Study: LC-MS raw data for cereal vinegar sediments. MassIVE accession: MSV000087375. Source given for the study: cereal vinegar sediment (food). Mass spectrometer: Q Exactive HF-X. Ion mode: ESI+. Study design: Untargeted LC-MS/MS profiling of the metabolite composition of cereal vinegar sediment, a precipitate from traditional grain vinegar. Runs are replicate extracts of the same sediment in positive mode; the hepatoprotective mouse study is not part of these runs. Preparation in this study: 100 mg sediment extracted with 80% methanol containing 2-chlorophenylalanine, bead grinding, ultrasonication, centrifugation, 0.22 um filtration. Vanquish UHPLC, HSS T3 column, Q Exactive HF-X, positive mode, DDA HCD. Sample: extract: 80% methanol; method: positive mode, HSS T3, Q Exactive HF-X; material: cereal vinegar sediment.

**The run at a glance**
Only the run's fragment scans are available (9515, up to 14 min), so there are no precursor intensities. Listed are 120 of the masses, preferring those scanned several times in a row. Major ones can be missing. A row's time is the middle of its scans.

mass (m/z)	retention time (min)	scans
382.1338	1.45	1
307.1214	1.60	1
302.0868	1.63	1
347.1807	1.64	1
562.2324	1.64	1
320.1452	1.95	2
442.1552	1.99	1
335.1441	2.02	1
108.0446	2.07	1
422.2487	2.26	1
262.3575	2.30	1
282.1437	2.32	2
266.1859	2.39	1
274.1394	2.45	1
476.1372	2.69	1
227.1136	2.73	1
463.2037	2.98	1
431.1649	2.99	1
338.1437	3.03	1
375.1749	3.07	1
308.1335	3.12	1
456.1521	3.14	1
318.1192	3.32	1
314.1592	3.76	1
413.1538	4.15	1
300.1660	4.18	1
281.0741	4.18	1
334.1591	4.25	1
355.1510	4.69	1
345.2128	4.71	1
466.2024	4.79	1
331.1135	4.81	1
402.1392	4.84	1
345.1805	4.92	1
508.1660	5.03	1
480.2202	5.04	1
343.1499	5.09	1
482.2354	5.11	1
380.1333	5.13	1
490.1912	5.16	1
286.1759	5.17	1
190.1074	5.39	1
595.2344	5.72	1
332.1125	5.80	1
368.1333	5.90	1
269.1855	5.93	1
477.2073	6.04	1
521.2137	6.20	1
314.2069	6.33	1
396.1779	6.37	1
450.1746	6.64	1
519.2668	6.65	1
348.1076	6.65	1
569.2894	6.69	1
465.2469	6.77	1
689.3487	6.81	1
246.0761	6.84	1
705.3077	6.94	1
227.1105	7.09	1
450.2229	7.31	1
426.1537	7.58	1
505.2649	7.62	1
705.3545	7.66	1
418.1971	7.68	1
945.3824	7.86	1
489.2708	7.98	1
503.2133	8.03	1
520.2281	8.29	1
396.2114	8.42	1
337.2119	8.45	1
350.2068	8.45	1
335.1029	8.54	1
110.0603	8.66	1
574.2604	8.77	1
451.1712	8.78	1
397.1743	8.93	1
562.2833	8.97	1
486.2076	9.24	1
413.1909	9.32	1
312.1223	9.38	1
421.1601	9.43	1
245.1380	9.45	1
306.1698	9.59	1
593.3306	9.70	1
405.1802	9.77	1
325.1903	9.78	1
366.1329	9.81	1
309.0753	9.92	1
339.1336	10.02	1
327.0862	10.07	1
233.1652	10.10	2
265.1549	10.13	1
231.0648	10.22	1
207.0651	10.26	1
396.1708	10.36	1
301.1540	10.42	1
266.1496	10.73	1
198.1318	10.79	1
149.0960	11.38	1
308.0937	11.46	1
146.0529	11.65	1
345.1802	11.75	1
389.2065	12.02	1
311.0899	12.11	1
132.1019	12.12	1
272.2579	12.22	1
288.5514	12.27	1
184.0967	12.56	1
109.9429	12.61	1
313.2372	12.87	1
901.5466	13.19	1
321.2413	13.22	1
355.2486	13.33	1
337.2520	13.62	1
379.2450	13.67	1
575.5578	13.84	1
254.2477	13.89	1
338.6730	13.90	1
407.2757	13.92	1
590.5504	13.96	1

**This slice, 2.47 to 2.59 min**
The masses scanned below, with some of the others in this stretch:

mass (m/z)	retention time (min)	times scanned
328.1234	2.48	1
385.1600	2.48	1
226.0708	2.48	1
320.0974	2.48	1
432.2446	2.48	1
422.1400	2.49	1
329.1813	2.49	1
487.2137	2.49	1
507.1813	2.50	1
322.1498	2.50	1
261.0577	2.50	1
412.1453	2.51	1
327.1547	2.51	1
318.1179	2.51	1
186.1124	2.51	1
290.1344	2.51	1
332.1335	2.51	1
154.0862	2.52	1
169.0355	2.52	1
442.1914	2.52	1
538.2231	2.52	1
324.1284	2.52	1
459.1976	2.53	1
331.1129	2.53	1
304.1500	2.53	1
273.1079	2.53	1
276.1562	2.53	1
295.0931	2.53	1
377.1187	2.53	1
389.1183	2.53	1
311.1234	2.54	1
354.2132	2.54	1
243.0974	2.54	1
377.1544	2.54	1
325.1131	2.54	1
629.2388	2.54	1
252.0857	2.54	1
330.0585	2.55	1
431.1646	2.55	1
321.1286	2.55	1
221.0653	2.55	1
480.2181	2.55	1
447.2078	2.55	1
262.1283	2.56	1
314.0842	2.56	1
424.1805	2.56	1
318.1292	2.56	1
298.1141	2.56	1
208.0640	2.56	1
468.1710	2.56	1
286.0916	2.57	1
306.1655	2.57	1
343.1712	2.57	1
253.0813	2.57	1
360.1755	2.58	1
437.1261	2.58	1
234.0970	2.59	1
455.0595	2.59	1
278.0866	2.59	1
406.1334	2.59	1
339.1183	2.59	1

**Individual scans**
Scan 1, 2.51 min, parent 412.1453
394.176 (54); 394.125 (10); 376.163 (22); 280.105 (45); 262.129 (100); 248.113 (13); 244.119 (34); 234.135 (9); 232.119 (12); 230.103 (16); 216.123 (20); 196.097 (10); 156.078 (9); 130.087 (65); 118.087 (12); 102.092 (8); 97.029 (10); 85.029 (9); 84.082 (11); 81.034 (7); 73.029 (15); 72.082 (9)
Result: Best ion formula, uncertain: C15H26NO12+. (p = 0.51).
Annotated peaks:
- 262.129: C11H20NO6+
- 248.113: C10H18NO6+
- 244.119: C11H18NO5+
- 234.135: C10H20NO5+
- 232.119: C10H18NO5+
- 230.103: C10H16NO5+
- 216.123: C10H18NO4+
- 196.097: C10H14NO3+
- 130.087: C6H12NO2+
- 118.087: C5H12NO2+
- 102.092: C5H12NO+
- 97.029: C5H5O2+
- 85.029: C4H5O2+
- 84.082: C5H10N+
- 81.034: C5H5O+
- 73.029: C3H5O2+
- 72.082: C4H10N+

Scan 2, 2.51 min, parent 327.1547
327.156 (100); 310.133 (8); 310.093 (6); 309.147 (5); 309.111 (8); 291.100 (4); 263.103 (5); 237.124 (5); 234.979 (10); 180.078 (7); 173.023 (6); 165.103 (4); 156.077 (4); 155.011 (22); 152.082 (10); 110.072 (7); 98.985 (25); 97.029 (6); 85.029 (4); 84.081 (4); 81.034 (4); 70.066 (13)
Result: Neutral losses: C6H10O5 to 165.103. By mass alone: 165.103 C9H13N2O+, 156.077 C6H10N3O2+, 152.082 C7H10N3O+, 110.072 C5H8N3+, 97.029 C5H5O2+, 85.029 C4H5O2+, 84.081 C5H10N+, 81.034 C5H5O+, 70.066 C4H8N+. No confident formula. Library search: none.

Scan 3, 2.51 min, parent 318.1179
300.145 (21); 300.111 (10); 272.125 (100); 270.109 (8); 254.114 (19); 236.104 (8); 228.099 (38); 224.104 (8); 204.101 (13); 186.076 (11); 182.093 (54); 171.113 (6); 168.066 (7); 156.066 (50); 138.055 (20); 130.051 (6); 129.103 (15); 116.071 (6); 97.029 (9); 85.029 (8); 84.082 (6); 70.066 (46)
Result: Best ion formula, uncertain: C13H20NO8+. Another ion of the same compound would help confirm this.

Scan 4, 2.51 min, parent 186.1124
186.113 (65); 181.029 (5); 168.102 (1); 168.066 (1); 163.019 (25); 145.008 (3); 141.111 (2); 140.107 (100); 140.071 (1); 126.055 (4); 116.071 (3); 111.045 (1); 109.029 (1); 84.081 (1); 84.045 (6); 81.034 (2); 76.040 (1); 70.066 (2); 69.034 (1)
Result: Level 3: related to the [M+H]+ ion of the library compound, O=C(O)C1CCCN1CC(O)C(O)CO, with -H2O2 (-34.0055 Da). 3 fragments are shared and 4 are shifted. So [M+H]+ of C9H15NO3. The formula is firmer than the structure.
Annotated peaks:
- 186.113: C9H16NO3+ precursor
- 168.102: C9H14NO2+
- 140.107: C8H14NO+
- 140.071: C7H10NO2+
- 126.055: C6H8NO2+
- 116.071: C5H10NO2+
- 84.081: C5H10N+
- 70.066: C4H8N+

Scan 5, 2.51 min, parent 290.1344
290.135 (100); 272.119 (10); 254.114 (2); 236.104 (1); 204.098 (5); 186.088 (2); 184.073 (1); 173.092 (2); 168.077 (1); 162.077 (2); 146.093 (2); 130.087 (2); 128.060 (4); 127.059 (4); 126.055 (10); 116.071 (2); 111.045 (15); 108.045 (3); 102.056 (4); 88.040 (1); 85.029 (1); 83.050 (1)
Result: Ion formula C11H20N3O6+; adduct and structure open. Another ion of the same compound would help confirm this. (p = 0.91).
Annotated peaks:
- 290.135: C11H20N3O6+ precursor
- 254.114: C11H16N3O4+
- 236.104: C11H14N3O3+
- 204.098: C7H14N3O4+
- 186.088: C7H12N3O3+
- 173.092: C7H13N2O3+
- 168.077: C7H10N3O2+
- 162.077: C6H12NO4+
- 146.093: C5H12N3O2+
- 130.087: C6H12NO2+
- 126.055: C6H8NO2+
- 116.071: C5H10NO2+
- 111.045: C6H7O2+
- 108.045: C6H6NO+
- 102.056: C4H8NO2+
- 88.040: C3H6NO2+
- 85.029: C4H5O2+
- 83.050: C5H7O+

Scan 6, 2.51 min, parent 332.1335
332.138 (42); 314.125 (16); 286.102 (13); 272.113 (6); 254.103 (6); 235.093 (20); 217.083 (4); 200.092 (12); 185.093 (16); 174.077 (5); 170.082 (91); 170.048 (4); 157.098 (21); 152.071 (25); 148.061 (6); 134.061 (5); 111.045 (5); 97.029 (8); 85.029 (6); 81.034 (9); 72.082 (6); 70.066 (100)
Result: Ion formula C14H22NO8+; adduct and structure open. (p = 0.99).
Annotated peaks:
- 332.138: C14H22NO8+ precursor
- 314.125: C14H20NO7+
- 254.103: C12H16NO5+
- 174.077: C7H12NO4+
- 170.082: C8H12NO3+
- 152.071: C8H10NO2+
- 148.061: C5H10NO4+
- 134.061: C8H8NO+
- 111.045: C6H7O2+
- 97.029: C5H5O2+
- 85.029: C4H5O2+
- 81.034: C5H5O+
- 72.082: C4H10N+
- 70.066: C4H8N+

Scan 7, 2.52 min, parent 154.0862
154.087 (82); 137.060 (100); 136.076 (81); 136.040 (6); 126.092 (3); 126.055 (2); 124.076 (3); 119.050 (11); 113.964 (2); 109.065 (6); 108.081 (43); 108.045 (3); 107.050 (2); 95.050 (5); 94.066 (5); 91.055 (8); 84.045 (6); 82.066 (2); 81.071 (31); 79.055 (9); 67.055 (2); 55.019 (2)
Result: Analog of Terrein (CC=CC1=CC(=O)C(O)C1O); mass difference -0.9840, +HN -O. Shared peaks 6, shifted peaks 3. So [M+H]+ of C8H11NO2. The link is tentative.
Annotated peaks:
- 154.087: C8H12NO2+ precursor
- 137.060: C8H9O2+
- 136.076: C8H10NO+
- 126.092: C7H12NO+
- 119.050: C8H7O+
- 109.065: C7H9O+
- 108.081: C7H10N+
- 95.050: C6H7O+
- 94.066: C6H8N+
- 91.055: C7H7+
- 81.071: C6H9+
- 79.055: C6H7+

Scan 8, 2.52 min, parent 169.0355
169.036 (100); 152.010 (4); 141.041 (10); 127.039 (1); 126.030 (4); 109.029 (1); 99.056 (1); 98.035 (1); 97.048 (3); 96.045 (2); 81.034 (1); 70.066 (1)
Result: Likely Uric acid, O=c1[nH]c(=O)c2[nH]c(O)nc2[nH]1 (C5H4N4O3, [M+H]+). (p = 0.83). Class: Imidazopyrimidines.
Structure candidates for C5H4N4O3 [M+H]+, most likely first:
- Uric acid, O=c1[nH]c(=O)c2[nH]c(O)nc2[nH]1 83%
- 2,4-dihydro-1H-pyrazolo[4,3-d]pyrimidine-3,5,7-trione, O=c1[nH]c(=O)c2[nH][nH]c(=O)c2[nH]1 4%
- not listed 13%
Annotated peaks:
- 169.036: C5H5N4O3+ precursor
- 141.041: C4H5N4O2+
- 126.030: C4H4N3O2+
- 98.035: C3H4N3O+

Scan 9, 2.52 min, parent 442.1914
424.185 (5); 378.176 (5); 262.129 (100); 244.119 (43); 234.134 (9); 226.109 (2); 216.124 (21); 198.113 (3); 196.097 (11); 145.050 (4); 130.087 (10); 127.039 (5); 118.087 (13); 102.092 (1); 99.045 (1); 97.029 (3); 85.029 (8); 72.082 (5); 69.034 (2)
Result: Ion formula C17H32NO12+; adduct and structure open. (p = 1.00).
Annotated peaks:
- 424.185: C17H30NO11+
- 378.176: C16H28NO9+
- 262.129: C11H20NO6+
- 244.119: C11H18NO5+
- 234.134: C10H20NO5+
- 216.124: C10H18NO4+
- 196.097: C10H14NO3+
- 145.050: C6H9O4+
- 130.087: C6H12NO2+
- 127.039: C6H7O3+
- 118.087: C5H12NO2+
- 85.029: C4H5O2+
- 72.082: C4H10N+

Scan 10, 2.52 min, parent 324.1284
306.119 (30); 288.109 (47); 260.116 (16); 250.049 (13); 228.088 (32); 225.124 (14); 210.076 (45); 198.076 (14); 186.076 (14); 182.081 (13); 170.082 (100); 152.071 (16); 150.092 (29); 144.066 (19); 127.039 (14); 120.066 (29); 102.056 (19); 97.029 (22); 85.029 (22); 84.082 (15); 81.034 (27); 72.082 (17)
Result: Likely formula C12H21NO9 ([M+H]+, ion C12H22NO9+). (p = 0.95).
Annotated peaks:
- 306.119: C12H20NO8+
- 288.109: C12H18NO7+
- 228.088: C10H14NO5+
- 210.076: C10H12NO4+
- 198.076: C9H12NO4+
- 186.076: C8H12NO4+
- 182.081: C9H12NO3+
- 170.082: C8H12NO3+
- 152.071: C8H10NO2+
- 150.092: C9H12NO+
- 144.066: C6H10NO3+
- 127.039: C6H7O3+
- 120.066: C4H10NO3+
- 102.056: C4H8NO2+
- 97.029: C5H5O2+
- 85.029: C4H5O2+
- 84.082: C5H10N+
- 81.034: C5H5O+
- 72.082: C4H10N+

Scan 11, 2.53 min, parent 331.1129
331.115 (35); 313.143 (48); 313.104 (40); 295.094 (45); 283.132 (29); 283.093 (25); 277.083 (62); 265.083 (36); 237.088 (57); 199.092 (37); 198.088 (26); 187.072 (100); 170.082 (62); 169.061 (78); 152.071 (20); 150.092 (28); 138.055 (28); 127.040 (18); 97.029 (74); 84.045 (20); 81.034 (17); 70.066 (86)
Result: Level 4: C13H18N2O8 | [M+H]+.
Annotated peaks:
- 331.115: C13H19N2O8+ precursor
- 313.104: C13H17N2O7+
- 295.094: C13H15N2O6+
- 283.093: C12H15N2O6+
- 277.083: C13H13N2O5+
- 265.083: C12H13N2O5+
- 237.088: C11H13N2O4+
- 187.072: C7H11N2O4+
- 170.082: C8H12NO3+
- 169.061: C7H9N2O3+
- 152.071: C8H10NO2+
- 150.092: C9H12NO+
- 138.055: C7H8NO2+
- 127.040: C6H7O3+
- 97.029: C5H5O2+
- 84.045: C4H6NO+
- 81.034: C5H5O+
- 70.066: C4H8N+

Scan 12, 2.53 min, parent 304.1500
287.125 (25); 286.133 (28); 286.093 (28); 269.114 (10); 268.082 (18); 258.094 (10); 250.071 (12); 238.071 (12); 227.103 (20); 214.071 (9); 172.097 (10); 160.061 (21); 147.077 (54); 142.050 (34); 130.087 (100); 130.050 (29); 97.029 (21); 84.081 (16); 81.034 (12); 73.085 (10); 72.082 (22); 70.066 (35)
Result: Likely formula C12H21N3O6 ([M+H]+, ion C12H22N3O6+). (p = 0.83).
Annotated peaks:
- 287.125: C12H19N2O6+
- 269.114: C12H17N2O5+
- 227.103: C10H15N2O4+
- 172.097: C8H14NO3+
- 160.061: C6H10NO4+
- 147.077: C5H11N2O3+
- 142.050: C6H8NO3+
- 130.087: C6H12NO2+
- 130.050: C5H8NO3+
- 97.029: C5H5O2+
- 84.081: C5H10N+
- 81.034: C5H5O+
- 72.082: C4H10N+
- 70.066: C4H8N+

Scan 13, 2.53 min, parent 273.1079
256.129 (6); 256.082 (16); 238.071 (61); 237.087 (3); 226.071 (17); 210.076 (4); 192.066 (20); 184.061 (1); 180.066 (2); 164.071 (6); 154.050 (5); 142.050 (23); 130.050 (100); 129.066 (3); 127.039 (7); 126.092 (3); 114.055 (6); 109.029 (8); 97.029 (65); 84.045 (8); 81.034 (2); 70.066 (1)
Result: Ion formula C11H17N2O6+; adduct and structure open. (p = 1.00). Class: Carboxylic acids and derivatives.
Annotated peaks:
- 238.071: C11H12NO5+
- 226.071: C10H12NO5+
- 210.076: C10H12NO4+
- 192.066: C10H10NO3+
- 164.071: C9H10NO2+
- 154.050: C7H8NO3+
- 142.050: C6H8NO3+
- 130.050: C5H8NO3+
- 127.039: C6H7O3+
- 114.055: C5H8NO2+
- 109.029: C6H5O2+
- 97.029: C5H5O2+
- 84.045: C4H6NO+

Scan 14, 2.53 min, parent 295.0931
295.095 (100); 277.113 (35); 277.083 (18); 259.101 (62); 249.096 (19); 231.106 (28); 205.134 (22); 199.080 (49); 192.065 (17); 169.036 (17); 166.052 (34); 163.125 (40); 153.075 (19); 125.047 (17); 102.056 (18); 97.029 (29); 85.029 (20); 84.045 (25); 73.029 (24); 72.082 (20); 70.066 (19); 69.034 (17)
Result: Neutral losses: C5H7NO3 to 166.052. By mass alone: 102.056 C4H8NO2+, 97.029 C5H5O2+, 85.029 C4H5O2+, 84.045 C4H6NO+, 73.029 C3H5O2+, 72.082 C4H10N+, 70.066 C4H8N+, 69.034 C4H5O+. No confident formula. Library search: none.

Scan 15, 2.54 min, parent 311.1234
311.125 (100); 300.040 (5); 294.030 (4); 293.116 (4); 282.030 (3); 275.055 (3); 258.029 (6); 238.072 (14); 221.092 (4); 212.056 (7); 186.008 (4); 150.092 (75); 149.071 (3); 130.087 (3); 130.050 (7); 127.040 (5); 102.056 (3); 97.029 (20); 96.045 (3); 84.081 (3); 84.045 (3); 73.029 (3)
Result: Ion formula C14H19N2O6+; adduct and structure open. (p = 0.99). Class: Carboxylic acids and derivatives.
Annotated peaks:
- 311.125: C14H19N2O6+ precursor
- 238.072: C11H12NO5+
- 221.092: C11H13N2O3+
- 212.056: C9H10NO5+
- 150.092: C9H12NO+
- 130.087: C6H12NO2+
- 130.050: C5H8NO3+
- 127.040: C6H7O3+
- 97.029: C5H5O2+
- 96.045: C5H6NO+
- 84.045: C4H6NO+

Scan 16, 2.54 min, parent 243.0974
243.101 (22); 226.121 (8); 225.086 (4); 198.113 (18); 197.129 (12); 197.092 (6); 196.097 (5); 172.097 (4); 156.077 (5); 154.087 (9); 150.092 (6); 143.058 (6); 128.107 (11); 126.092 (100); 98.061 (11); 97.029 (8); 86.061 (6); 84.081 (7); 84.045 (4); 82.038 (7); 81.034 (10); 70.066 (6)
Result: Best ion formula, uncertain: C10H15N2O5+. (p = 0.72).
Annotated peaks:
- 243.101: C10H15N2O5+ precursor
- 197.092: C9H13N2O3+
- 172.097: C8H14NO3+
- 154.087: C8H12NO2+
- 150.092: C9H12NO+
- 128.107: C7H14NO+
- 126.092: C7H12NO+
- 98.061: C5H8NO+
- 97.029: C5H5O2+
- 86.061: C4H8NO+
- 84.081: C5H10N+
- 84.045: C4H6NO+
- 81.034: C5H5O+
- 70.066: C4H8N+

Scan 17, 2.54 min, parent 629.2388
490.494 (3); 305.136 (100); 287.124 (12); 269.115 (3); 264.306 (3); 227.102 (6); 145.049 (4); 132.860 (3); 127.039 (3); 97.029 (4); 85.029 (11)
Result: Ion formula C24H41N2O17+; adduct and structure open. (p = 0.94).
Annotated peaks:
- 305.136: C12H21N2O7+
- 287.124: C12H19N2O6+
- 145.049: C6H9O4+
- 97.029: C5H5O2+
- 85.029: C4H5O2+

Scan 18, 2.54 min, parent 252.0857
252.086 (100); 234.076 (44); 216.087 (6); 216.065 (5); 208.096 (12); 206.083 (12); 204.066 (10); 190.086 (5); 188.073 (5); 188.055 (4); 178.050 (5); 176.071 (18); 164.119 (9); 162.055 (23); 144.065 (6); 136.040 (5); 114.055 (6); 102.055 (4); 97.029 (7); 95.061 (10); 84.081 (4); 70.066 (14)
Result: Neutral losses: H2O to 234.076, 2 H2O to 216.065, CO2 to 208.096. Ranked ion formulas (unconfirmed): C12H14NO5+, score 0.79. If right, neutral C12H13NO5, [M+H]+. Assuming C12H14NO5+: assigned product ions: 234.076 C12H12NO4+, 206.083 C11H12NO3+, 204.066 C11H10NO3+, 178.050 C9H8NO3+, 176.071 C10H10NO2+, 162.055 C9H8NO2+, 144.065 C6H10NO3+, 136.040 C7H6NO2+, 114.055 C5H8NO2+, 102.055 C4H8NO2+, 97.029 C5H5O2+, 84.081 C5H10N+, 70.066 C4H8N+. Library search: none.

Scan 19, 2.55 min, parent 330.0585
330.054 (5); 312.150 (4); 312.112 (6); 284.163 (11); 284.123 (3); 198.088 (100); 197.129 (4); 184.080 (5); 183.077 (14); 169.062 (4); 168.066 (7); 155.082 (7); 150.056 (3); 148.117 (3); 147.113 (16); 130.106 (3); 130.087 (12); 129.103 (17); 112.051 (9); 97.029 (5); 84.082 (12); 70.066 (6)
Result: By mass alone: 155.082 C7H11N2O2+, 130.087 C6H12NO2+, 129.103 C6H13N2O+, 112.051 C4H6N3O+, 84.082 C5H10N+, 70.066 C4H8N+. No confident formula. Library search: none.

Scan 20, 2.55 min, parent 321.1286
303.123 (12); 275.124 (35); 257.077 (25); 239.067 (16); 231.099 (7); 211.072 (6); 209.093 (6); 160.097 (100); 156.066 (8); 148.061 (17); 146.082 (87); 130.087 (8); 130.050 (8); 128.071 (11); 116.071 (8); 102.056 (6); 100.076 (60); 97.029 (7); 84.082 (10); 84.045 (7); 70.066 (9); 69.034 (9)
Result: Likely formula C12H20N2O8 ([M+H]+, ion C12H21N2O8+). (p = 0.95).
Annotated peaks:
- 257.077: C10H13N2O6+
- 239.067: C10H11N2O5+
- 231.099: C9H15N2O5+
- 211.072: C9H11N2O4+
- 209.093: C10H13N2O3+
- 160.097: C7H14NO3+
- 156.066: C7H10NO3+
- 148.061: C5H10NO4+
- 146.082: C6H12NO3+
- 130.087: C6H12NO2+
- 130.050: C5H8NO3+
- 128.071: C6H10NO2+
- 116.071: C5H10NO2+
- 102.056: C4H8NO2+
- 100.076: C5H10NO+
- 97.029: C5H5O2+
- 84.082: C5H10N+
- 84.045: C4H6NO+
- 70.066: C4H8N+
- 69.034: C4H5O+

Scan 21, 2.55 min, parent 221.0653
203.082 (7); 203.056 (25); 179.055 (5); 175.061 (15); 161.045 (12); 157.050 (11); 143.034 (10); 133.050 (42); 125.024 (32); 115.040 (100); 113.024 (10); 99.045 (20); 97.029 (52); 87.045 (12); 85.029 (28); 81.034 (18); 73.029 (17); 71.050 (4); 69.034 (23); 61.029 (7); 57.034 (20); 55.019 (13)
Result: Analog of Glucono-1,5-lactone (O=C1OC(CO)C(O)C(O)C1O); mass difference +42.0106, +C2H2O. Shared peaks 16, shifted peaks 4. So [M+H]+ of C8H12O7. The link is tentative.
Annotated peaks:
- 175.061: C7H11O5+
- 157.050: C7H9O4+
- 143.034: C6H7O4+
- 133.050: C5H9O4+
- 125.024: C6H5O3+
- 115.040: C5H7O3+
- 113.024: C5H5O3+
- 99.045: C5H7O2+
- 97.029: C5H5O2+
- 87.045: C4H7O2+
- 85.029: C4H5O2+
- 81.034: C5H5O+
- 73.029: C3H5O2+
- 71.050: C4H7O+
- 69.034: C4H5O+
- 61.029: C2H5O2+
- 57.034: C3H5O+
- 55.019: C3H3O+

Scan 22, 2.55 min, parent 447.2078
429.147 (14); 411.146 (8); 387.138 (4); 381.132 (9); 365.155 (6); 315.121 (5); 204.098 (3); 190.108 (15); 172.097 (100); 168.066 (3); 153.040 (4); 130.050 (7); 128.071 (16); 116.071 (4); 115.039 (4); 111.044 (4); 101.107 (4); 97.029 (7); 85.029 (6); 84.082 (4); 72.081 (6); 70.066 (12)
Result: By mass alone: 130.050 C5H8NO3+, 128.071 C6H10NO2+, 97.029 C5H5O2+, 85.029 C4H5O2+, 72.081 C4H10N+, 70.066 C4H8N+. Ranked ion formulas (unconfirmed): C18H31N4O9+, score 0.12. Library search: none.

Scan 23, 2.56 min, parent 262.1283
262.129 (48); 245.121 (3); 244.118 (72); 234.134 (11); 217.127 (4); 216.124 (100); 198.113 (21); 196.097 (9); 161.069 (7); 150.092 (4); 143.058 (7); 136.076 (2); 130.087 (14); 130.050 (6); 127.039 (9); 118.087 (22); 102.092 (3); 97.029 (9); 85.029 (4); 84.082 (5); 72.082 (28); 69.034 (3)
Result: Ion formula C11H20NO6+; adduct and structure open. (p = 1.00). Class: Carboxylic acids and derivatives.
Annotated peaks:
- 262.129: C11H20NO6+ precursor
- 244.118: C11H18NO5+
- 234.134: C10H20NO5+
- 216.124: C10H18NO4+
- 198.113: C10H16NO3+
- 196.097: C10H14NO3+
- 130.087: C6H12NO2+
- 130.050: C5H8NO3+
- 127.039: C6H7O3+
- 118.087: C5H12NO2+
- 97.029: C5H5O2+
- 84.082: C5H10N+
- 72.082: C4H10N+

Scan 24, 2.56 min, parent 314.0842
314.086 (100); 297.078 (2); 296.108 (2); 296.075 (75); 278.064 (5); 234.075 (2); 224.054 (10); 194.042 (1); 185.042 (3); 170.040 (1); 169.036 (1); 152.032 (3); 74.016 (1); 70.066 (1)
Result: [M+Na]+ of C11H17NO8; a weak lead is N-Fructosyl pyroglutamate, O=C(O)C1CCC(=O)N1CC1(O)OC(CO)C(O)C1O or something close to it. (p = 0.55).
Structure candidates for C11H17NO8 [M+Na]+, most likely first:
- N-Fructosyl pyroglutamate, O=C(O)C1CCC(=O)N1CC1(O)OC(CO)C(O)C1O 18%
- O=C(O)C1CCC(=O)N1CC1(O)OCC(O)C(O)C1O 9%
- not listed 73%
Annotated peaks:
- 314.086: C11H17NNaO8+ precursor
- 296.075: C11H15NNaO7+
- 224.054: C8H11NNaO5+
- 152.032: C5H7NNaO3+

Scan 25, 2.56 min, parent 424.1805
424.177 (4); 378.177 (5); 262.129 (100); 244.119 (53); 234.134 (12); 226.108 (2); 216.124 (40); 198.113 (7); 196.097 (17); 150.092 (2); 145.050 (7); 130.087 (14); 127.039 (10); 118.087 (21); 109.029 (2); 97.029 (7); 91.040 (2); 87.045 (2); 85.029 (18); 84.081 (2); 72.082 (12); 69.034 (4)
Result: Ion formula C17H30NO11+; adduct and structure open. (p = 1.00).
Annotated peaks:
- 378.177: C16H28NO9+
- 262.129: C11H20NO6+
- 244.119: C11H18NO5+
- 234.134: C10H20NO5+
- 216.124: C10H18NO4+
- 198.113: C10H16NO3+
- 196.097: C10H14NO3+
- 145.050: C6H9O4+
- 130.087: C6H12NO2+
- 127.039: C6H7O3+
- 118.087: C5H12NO2+
- 97.029: C5H5O2+
- 85.029: C4H5O2+
- 72.082: C4H10N+

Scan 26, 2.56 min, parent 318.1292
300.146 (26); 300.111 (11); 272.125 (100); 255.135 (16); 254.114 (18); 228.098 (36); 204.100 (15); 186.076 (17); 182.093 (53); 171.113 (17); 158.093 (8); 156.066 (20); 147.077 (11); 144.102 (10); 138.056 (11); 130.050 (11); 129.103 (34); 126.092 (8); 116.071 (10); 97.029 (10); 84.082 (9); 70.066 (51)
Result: Ion formula C12H20N3O7+; adduct and structure open. (p = 1.00).
Annotated peaks:
- 272.125: C11H18N3O5+
- 254.114: C11H16N3O4+
- 228.098: C9H14N3O4+
- 182.093: C8H12N3O2+
- 171.113: C8H15N2O2+
- 158.093: C6H12N3O2+
- 156.066: C7H10NO3+
- 147.077: C5H11N2O3+
- 144.102: C7H14NO2+
- 138.056: C7H8NO2+
- 130.050: C5H8NO3+
- 129.103: C6H13N2O+
- 126.092: C7H12NO+
- 116.071: C5H10NO2+
- 97.029: C5H5O2+
- 84.082: C5H10N+
- 70.066: C4H8N+

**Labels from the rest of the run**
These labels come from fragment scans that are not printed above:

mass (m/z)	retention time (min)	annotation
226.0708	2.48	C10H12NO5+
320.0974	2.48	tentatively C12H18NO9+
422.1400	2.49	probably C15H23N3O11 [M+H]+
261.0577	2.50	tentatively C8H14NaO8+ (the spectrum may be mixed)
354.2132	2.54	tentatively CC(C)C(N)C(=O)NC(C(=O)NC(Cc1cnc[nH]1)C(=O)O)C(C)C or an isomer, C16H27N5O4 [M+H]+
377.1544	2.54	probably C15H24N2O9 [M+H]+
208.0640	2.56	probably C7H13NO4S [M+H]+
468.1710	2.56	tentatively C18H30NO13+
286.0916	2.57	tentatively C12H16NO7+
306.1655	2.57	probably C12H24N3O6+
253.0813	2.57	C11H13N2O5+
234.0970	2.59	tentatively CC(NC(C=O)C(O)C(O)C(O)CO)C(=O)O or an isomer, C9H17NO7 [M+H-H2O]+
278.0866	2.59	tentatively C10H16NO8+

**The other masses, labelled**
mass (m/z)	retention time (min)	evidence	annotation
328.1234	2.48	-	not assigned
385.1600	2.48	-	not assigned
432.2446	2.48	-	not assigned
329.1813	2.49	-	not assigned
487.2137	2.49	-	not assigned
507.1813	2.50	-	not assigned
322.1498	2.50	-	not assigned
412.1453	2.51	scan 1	tentatively C15H26NO12+
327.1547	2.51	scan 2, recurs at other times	not assigned (perhaps background, or a peak's tail)
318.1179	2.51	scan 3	tentatively C13H20NO8+
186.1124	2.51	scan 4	probably C9H15NO3 [M+H]+
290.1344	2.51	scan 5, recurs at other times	probably C11H20N3O6+ (perhaps background, or a peak's tail)
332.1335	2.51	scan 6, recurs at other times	C14H22NO8+ (perhaps background, or a peak's tail)
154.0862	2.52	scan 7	probably C8H11NO2 [M+H]+
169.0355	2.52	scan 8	likely Uric acid, C5H4N4O3 [M+H]+
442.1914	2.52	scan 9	C17H32NO12+
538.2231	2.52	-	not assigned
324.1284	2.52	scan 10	probably C12H21NO9 [M+H]+
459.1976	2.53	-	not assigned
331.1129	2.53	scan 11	probably C13H18N2O8 [M+H]+
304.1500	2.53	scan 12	probably C12H21N3O6 [M+H]+
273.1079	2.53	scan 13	C11H17N2O6+
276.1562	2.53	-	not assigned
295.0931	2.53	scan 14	not assigned
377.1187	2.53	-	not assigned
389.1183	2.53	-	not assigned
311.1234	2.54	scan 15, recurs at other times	C14H19N2O6+ (perhaps background, or a peak's tail)
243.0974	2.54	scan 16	tentatively C10H15N2O5+
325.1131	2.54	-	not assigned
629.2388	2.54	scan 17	C24H41N2O17+
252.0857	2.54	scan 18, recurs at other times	not assigned (perhaps background, or a peak's tail)
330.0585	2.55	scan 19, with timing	probably [M+K]+ of the molecule that gives 314.0842 (tentatively N-Fructosyl pyroglutamate or an isomer)
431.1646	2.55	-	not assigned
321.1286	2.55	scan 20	probably C12H20N2O8 [M+H]+
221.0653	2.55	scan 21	probably C8H12O7 [M+H]+
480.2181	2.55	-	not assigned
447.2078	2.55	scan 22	not assigned
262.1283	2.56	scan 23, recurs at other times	C11H20NO6+ (perhaps background, or a peak's tail)
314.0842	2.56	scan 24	tentatively N-Fructosyl pyroglutamate or an isomer, C11H17NO8 [M+Na]+
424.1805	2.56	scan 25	C17H30NO11+
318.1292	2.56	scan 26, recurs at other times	C12H20N3O7+ (perhaps background, or a peak's tail)
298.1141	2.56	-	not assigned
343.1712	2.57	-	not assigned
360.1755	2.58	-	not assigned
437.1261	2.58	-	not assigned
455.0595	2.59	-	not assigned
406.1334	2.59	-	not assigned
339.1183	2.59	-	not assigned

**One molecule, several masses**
- At 2.56 min, 2 masses probably come from one molecule, tentatively N-Fructosyl pyroglutamate or an isomer (C11H17NO8): 314.0842 [M+Na]+ and 330.0585 [M+K]+.